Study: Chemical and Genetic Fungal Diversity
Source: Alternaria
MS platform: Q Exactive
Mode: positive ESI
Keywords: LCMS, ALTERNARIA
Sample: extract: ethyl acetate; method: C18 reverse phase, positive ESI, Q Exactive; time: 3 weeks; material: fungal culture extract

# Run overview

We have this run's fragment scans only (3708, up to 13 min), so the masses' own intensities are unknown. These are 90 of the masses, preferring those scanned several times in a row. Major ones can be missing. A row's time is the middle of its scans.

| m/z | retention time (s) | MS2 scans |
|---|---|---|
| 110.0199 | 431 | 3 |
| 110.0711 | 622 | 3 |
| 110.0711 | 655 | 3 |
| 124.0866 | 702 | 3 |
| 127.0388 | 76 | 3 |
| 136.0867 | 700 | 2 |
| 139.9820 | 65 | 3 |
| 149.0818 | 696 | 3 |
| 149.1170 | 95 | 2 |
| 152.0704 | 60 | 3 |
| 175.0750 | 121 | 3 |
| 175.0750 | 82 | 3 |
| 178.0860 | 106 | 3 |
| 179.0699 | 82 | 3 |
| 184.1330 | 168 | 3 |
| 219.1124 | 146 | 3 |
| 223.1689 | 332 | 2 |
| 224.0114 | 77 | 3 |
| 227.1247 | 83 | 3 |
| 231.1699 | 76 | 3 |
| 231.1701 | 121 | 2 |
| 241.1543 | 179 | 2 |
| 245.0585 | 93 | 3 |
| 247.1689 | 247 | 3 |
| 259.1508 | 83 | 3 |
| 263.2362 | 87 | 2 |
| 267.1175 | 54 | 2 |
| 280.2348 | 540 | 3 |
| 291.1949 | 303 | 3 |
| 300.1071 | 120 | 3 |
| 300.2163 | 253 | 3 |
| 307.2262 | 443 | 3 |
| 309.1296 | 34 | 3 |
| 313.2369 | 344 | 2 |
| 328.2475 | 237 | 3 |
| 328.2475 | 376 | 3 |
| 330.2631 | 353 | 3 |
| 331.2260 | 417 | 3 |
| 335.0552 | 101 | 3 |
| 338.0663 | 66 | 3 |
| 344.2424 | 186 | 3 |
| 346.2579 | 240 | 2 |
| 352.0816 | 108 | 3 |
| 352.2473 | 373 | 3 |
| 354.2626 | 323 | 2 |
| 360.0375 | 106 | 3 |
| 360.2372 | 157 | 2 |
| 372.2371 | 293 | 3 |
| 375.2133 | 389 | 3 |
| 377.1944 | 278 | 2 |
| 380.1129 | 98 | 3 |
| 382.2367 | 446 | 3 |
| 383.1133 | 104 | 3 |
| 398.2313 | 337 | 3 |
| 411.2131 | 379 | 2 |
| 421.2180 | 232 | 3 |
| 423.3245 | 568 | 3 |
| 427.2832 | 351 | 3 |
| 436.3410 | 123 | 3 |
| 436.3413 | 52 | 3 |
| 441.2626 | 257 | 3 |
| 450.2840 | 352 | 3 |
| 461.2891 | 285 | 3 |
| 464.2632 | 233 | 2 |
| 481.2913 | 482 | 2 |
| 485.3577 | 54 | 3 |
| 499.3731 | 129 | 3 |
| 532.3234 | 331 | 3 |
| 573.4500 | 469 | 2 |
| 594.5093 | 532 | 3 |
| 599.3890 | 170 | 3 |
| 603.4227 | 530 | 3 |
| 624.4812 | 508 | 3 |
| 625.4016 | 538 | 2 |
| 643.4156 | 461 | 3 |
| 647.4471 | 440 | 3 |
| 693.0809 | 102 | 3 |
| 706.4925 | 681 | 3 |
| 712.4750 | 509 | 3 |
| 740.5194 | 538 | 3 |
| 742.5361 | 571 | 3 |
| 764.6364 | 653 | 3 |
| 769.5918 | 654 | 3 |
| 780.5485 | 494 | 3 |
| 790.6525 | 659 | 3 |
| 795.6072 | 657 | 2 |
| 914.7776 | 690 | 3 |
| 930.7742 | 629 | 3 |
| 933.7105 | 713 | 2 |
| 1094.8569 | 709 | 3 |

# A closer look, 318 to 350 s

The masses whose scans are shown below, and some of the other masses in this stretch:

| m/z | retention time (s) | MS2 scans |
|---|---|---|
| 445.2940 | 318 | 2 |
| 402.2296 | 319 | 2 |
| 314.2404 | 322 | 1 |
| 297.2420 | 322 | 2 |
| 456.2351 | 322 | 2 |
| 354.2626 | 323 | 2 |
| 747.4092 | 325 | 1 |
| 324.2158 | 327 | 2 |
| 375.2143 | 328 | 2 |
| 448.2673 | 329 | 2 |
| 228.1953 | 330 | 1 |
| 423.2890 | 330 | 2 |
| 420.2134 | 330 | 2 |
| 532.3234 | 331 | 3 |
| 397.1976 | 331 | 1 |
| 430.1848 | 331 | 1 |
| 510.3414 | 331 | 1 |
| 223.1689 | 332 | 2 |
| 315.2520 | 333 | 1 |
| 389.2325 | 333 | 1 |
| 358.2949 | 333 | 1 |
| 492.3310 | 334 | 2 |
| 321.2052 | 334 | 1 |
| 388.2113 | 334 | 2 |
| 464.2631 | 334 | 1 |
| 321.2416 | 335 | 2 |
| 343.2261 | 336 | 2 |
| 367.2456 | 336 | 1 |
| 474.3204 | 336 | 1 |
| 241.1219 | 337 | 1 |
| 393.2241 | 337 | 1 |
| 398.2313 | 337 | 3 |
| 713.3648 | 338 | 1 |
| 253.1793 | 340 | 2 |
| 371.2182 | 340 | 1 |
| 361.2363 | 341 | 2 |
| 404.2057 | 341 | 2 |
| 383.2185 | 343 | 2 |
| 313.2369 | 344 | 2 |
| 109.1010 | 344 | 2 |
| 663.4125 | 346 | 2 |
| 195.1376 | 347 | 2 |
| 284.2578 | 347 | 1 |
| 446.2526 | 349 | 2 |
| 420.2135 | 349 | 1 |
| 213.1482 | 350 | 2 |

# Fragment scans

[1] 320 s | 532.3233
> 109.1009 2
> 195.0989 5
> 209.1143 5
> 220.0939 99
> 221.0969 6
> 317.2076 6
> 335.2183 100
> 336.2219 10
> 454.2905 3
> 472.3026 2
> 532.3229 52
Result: C28H47NNaO7+; most likely C28H47NO7 as [M+Na]+. No structure assigned. This scan alone may not settle the call.

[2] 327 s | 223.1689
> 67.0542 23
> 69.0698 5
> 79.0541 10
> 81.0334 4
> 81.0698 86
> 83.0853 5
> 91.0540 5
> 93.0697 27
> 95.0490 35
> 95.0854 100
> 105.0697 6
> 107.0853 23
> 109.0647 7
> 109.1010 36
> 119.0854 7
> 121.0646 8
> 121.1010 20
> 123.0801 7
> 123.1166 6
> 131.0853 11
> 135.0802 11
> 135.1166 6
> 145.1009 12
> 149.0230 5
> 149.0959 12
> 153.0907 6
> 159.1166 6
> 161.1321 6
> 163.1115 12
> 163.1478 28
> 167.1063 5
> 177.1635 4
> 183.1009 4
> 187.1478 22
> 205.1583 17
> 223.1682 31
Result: Ion formula C14H23O2+; adduct and structure open.

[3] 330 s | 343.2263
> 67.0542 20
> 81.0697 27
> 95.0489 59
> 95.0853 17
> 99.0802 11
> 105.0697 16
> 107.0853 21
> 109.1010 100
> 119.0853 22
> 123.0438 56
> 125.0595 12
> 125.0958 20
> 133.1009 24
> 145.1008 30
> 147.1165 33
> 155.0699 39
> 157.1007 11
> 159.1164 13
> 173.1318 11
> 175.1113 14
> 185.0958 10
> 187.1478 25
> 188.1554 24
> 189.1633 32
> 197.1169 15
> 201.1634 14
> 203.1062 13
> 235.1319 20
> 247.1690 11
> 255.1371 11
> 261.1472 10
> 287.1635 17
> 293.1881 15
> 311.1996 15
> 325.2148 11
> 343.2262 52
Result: Ion formula C22H31O3+; adduct and structure open.

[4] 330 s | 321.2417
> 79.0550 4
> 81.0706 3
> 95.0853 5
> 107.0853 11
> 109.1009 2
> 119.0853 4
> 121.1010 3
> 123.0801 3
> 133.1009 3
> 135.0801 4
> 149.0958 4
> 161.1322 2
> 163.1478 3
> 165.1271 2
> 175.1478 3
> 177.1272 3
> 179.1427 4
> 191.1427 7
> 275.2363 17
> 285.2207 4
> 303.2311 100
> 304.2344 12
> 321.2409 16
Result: C20H33O3+; most likely C20H32O3 as [M+H]+. No structure assigned.

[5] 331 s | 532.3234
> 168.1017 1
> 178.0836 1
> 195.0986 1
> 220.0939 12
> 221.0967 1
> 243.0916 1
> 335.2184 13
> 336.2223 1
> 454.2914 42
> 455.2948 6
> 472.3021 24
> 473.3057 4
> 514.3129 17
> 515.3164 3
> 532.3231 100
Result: C28H47NNaO7+; most likely C28H47NO7 as [M+Na]+. No structure assigned.

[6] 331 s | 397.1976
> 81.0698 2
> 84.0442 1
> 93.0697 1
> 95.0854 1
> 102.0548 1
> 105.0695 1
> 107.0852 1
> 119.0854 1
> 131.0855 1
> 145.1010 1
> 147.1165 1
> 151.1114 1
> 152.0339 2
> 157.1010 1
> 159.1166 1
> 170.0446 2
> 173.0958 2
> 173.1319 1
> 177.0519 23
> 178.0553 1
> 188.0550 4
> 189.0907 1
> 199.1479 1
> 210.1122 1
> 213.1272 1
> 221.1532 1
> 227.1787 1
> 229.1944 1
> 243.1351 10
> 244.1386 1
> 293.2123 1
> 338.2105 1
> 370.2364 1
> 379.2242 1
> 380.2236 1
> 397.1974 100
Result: C22H30NaO5+; most likely C22H30O5 as [M+Na]+. No structure assigned.

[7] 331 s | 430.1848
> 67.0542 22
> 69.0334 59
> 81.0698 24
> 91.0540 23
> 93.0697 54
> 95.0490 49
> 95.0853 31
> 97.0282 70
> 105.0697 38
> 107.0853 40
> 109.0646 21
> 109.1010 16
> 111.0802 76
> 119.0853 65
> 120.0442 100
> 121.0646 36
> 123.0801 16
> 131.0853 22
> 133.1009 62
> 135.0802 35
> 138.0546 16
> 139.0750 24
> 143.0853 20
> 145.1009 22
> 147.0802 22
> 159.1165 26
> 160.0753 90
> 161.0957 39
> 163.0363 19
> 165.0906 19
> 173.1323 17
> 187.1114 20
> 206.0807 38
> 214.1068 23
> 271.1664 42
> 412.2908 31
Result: Small ions: 119.0853 C9H11+, 111.0802 C7H11O+, 97.0282 C5H5O2+, 93.0697 C7H9+, 69.0334 C4H5O+. Candidate ion formulas, none certain: C23H28NO7+ 0.77.

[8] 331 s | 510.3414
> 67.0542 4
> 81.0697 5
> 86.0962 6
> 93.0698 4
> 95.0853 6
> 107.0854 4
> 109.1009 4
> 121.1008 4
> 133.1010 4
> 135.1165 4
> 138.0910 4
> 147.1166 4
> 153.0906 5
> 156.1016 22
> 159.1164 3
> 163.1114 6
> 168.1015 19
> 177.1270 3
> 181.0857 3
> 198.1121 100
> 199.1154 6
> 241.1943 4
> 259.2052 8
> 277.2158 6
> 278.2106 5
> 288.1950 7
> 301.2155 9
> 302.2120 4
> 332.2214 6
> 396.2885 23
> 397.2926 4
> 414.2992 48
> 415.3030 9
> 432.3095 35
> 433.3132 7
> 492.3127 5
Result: Comes out with scan 1, and together they fit one molecule, C28H47NO7, as [M+Na]+ there and [M+H]+ here. The ion is then C28H48NO7+.

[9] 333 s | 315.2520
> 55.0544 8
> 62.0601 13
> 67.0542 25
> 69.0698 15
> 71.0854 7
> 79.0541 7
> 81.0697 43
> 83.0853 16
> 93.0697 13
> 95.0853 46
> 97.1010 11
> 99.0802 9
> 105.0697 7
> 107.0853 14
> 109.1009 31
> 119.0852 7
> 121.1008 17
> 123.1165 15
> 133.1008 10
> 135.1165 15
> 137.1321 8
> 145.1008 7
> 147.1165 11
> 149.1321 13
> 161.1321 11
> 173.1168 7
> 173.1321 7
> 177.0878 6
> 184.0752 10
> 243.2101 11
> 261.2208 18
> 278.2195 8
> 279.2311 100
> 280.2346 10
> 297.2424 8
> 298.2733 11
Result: Losses from the precursor: 2 H2O to 279.2311, 3 H2O to 261.2208. C18H35O4+; most likely C18H34O4 as [M+H]+. No structure assigned.
Structure candidates for C18H34O4 [M+H]+, most likely first:
  10% 18-hydroxy-(9,10)-epoxy-octadecanoate, O=C(O)CCCCCCCC1OC1CCCCCCCCO
  90% other

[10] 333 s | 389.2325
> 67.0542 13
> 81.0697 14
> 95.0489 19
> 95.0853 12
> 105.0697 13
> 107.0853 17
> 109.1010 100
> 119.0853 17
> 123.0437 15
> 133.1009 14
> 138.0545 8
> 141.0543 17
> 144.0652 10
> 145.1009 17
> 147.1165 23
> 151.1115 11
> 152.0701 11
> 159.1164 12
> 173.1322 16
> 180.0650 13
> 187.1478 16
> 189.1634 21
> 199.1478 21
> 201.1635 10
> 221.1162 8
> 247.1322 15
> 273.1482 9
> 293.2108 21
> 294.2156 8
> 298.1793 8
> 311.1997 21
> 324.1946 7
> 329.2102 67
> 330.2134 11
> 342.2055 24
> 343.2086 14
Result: C23H33O5+; most likely C23H32O5 as [M+H]+. No structure assigned. Class: Prenol lipids.

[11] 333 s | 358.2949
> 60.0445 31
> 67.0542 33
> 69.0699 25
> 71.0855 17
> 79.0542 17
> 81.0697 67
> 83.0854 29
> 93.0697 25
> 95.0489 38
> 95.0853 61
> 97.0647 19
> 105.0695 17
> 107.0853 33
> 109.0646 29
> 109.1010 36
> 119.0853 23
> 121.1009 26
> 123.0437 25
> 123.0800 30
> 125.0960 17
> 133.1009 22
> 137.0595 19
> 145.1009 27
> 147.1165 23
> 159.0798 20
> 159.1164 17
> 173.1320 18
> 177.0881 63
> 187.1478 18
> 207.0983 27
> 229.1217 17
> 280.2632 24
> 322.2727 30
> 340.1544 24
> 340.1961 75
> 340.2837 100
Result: Losses from the precursor: H2O to 340.2837. Best ion formula, uncertain: C20H40NO4+.

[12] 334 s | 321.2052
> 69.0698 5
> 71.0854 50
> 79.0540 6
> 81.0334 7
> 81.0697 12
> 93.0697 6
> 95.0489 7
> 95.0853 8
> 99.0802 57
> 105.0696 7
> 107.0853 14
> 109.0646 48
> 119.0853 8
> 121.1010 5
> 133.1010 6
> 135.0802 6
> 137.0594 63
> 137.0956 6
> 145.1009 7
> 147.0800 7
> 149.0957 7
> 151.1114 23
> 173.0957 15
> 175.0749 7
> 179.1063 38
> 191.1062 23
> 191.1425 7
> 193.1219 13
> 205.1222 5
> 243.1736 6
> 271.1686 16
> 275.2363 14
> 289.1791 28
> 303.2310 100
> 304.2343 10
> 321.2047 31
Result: Losses from the precursor: CH4O to 289.1791. Ion formula C19H29O4+; adduct and structure open.

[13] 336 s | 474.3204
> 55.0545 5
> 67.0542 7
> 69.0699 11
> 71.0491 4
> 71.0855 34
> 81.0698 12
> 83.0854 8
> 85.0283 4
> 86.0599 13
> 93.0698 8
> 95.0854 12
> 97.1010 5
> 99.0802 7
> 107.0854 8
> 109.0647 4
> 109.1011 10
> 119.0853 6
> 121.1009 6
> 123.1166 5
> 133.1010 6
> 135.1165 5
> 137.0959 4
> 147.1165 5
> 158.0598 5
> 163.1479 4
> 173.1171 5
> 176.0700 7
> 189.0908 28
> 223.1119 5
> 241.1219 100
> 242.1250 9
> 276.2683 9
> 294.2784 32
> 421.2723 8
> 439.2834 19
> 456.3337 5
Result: Best ion formula, uncertain: C28H44NO5+.

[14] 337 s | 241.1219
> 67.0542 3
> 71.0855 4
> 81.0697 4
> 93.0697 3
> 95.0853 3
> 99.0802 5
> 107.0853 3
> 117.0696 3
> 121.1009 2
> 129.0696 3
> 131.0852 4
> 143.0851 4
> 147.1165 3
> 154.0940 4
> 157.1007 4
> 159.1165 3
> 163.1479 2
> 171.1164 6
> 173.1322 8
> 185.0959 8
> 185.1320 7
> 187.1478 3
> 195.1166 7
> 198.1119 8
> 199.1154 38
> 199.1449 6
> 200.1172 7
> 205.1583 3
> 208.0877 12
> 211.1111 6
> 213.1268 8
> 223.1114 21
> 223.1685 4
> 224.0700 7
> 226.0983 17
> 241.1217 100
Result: Losses from the precursor: H2O to 223.1114, CO to 213.1268, CH2O to 211.1111, CH2O2 to 195.1166. C16H17O2+; most likely C16H16O2 as [M+H]+. No structure assigned.

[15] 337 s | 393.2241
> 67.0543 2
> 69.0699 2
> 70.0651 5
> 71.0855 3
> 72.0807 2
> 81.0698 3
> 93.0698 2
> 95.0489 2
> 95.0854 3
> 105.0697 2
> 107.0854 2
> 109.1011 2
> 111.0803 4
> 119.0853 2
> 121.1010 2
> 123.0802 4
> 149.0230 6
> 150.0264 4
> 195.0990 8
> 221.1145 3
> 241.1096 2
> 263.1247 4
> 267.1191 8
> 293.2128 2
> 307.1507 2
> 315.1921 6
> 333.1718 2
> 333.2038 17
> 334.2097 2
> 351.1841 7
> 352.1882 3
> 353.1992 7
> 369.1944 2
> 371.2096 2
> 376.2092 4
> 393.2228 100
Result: Losses from the precursor: C2H4O2 to 333.2038. Small ions: 123.0802 C8H11O+, 111.0803 C7H11O+, 95.0854 C7H11+, 81.0698 C6H9+, 70.0651 C4H8N+. Commonly read as 70.0651 (proline immonium), though other structures fit.

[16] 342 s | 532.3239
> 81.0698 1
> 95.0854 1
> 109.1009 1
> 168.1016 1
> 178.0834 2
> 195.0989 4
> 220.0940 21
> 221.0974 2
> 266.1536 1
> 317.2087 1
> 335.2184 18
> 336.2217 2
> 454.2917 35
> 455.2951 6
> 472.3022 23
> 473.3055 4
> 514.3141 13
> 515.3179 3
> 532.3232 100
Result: C28H47NNaO7+; most likely C28H47NO7 as [M+Na]+. No structure assigned.

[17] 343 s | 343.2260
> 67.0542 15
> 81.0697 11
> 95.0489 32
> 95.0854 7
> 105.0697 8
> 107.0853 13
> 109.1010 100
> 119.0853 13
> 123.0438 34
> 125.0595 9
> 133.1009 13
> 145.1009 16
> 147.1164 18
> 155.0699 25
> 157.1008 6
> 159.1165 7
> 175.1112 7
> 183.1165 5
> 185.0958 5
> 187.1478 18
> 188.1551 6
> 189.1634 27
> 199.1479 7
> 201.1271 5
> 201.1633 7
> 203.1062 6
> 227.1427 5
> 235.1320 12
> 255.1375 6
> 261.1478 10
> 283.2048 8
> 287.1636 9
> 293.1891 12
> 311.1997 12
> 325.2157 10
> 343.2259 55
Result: Ion formula C22H31O3+; adduct and structure open. Class: Prenol lipids.

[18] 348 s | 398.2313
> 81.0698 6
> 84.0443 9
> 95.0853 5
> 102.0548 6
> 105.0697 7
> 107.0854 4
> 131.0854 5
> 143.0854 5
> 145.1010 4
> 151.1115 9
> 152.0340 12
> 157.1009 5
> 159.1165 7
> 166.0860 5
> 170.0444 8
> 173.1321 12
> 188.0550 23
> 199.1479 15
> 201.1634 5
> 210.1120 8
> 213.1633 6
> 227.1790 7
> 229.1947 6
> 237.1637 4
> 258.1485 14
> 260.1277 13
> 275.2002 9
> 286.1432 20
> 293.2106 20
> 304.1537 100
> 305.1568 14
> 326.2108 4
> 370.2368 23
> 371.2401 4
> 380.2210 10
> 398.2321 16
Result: Best ion formula, uncertain: C24H32NO4+.
Structure candidates for C24H31NO4 [M+H]+, most likely first:
  14% Altercrasin E, CC=CC1C=C2C=CC3CC(C)CCC3C2(C)C(=O)C12C(=O)NC(C(C)O)C2=O
  7% CC=CC=CC1C=CC2CC(C)C=CC2C1(C)C(O)=C1C(=O)NC(C(C)O)C1=O (in silico)
  79% other

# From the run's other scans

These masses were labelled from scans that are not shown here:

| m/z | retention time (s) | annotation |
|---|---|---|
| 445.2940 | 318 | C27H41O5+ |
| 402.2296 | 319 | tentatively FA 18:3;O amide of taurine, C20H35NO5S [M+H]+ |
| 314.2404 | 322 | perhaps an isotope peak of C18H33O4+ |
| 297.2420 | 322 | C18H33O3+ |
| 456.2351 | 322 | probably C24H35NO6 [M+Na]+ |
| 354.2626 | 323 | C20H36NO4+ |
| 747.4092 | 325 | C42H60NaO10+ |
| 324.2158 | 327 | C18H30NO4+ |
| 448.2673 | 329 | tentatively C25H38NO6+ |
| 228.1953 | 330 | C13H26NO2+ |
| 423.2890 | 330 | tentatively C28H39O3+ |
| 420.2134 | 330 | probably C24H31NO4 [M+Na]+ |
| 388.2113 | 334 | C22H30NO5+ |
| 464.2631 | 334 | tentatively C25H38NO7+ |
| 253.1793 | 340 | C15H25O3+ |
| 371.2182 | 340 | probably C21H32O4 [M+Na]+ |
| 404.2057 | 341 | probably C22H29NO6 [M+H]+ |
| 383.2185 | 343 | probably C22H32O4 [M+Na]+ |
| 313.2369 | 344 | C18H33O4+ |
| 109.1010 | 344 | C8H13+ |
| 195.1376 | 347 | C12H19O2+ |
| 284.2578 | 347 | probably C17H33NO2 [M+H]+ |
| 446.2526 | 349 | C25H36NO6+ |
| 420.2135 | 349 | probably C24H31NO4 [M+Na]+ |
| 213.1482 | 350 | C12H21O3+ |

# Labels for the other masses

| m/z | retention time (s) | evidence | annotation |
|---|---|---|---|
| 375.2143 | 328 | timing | probably [M+H]+ of the molecule that gives 397.1976 (C22H30O5) |
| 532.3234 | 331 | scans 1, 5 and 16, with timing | probably [M+Na]+ of the molecule that gives 510.3414 (C28H47NO7) |
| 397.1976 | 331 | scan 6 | probably C22H30O5 [M+Na]+ |
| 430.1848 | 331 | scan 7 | unknown |
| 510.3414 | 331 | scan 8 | probably C28H47NO7 [M+H]+ |
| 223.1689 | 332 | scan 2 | C14H23O2+ |
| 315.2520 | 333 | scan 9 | probably C18H34O4 [M+H]+ |
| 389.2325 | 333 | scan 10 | probably C23H32O5 [M+H]+ |
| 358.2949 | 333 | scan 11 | tentatively C20H40NO4+ |
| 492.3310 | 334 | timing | probably [M+H-H2O]+ of the molecule that gives 510.3414 (C28H47NO7) |
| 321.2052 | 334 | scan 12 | C19H29O4+ |
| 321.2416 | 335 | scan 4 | probably C20H32O3 [M+H]+ |
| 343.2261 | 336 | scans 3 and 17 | C22H31O3+ |
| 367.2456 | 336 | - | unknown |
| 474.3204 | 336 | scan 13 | tentatively C28H44NO5+ |
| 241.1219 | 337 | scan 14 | probably C16H16O2 [M+H]+ |
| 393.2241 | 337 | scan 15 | unknown |
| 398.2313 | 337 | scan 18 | tentatively C24H32NO4+ |
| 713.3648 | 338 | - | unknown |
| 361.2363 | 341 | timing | probably [M+H]+ of the molecule that gives 383.2185 (C22H32O4) |
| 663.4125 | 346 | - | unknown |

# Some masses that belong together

- At 331 s, 2 masses probably come from one molecule, C22H30O5: 397.1976 [M+Na]+ and 375.2143 [M+H]+.
- At 331 s, 3 masses probably come from one molecule, C28H47NO7: 510.3414 [M+H]+, 532.3234 [M+Na]+ and 492.3310 [M+H-H2O]+.
- At 343 s, 2 masses probably come from one molecule, C22H32O4: 383.2185 [M+Na]+ and 361.2363 [M+H]+.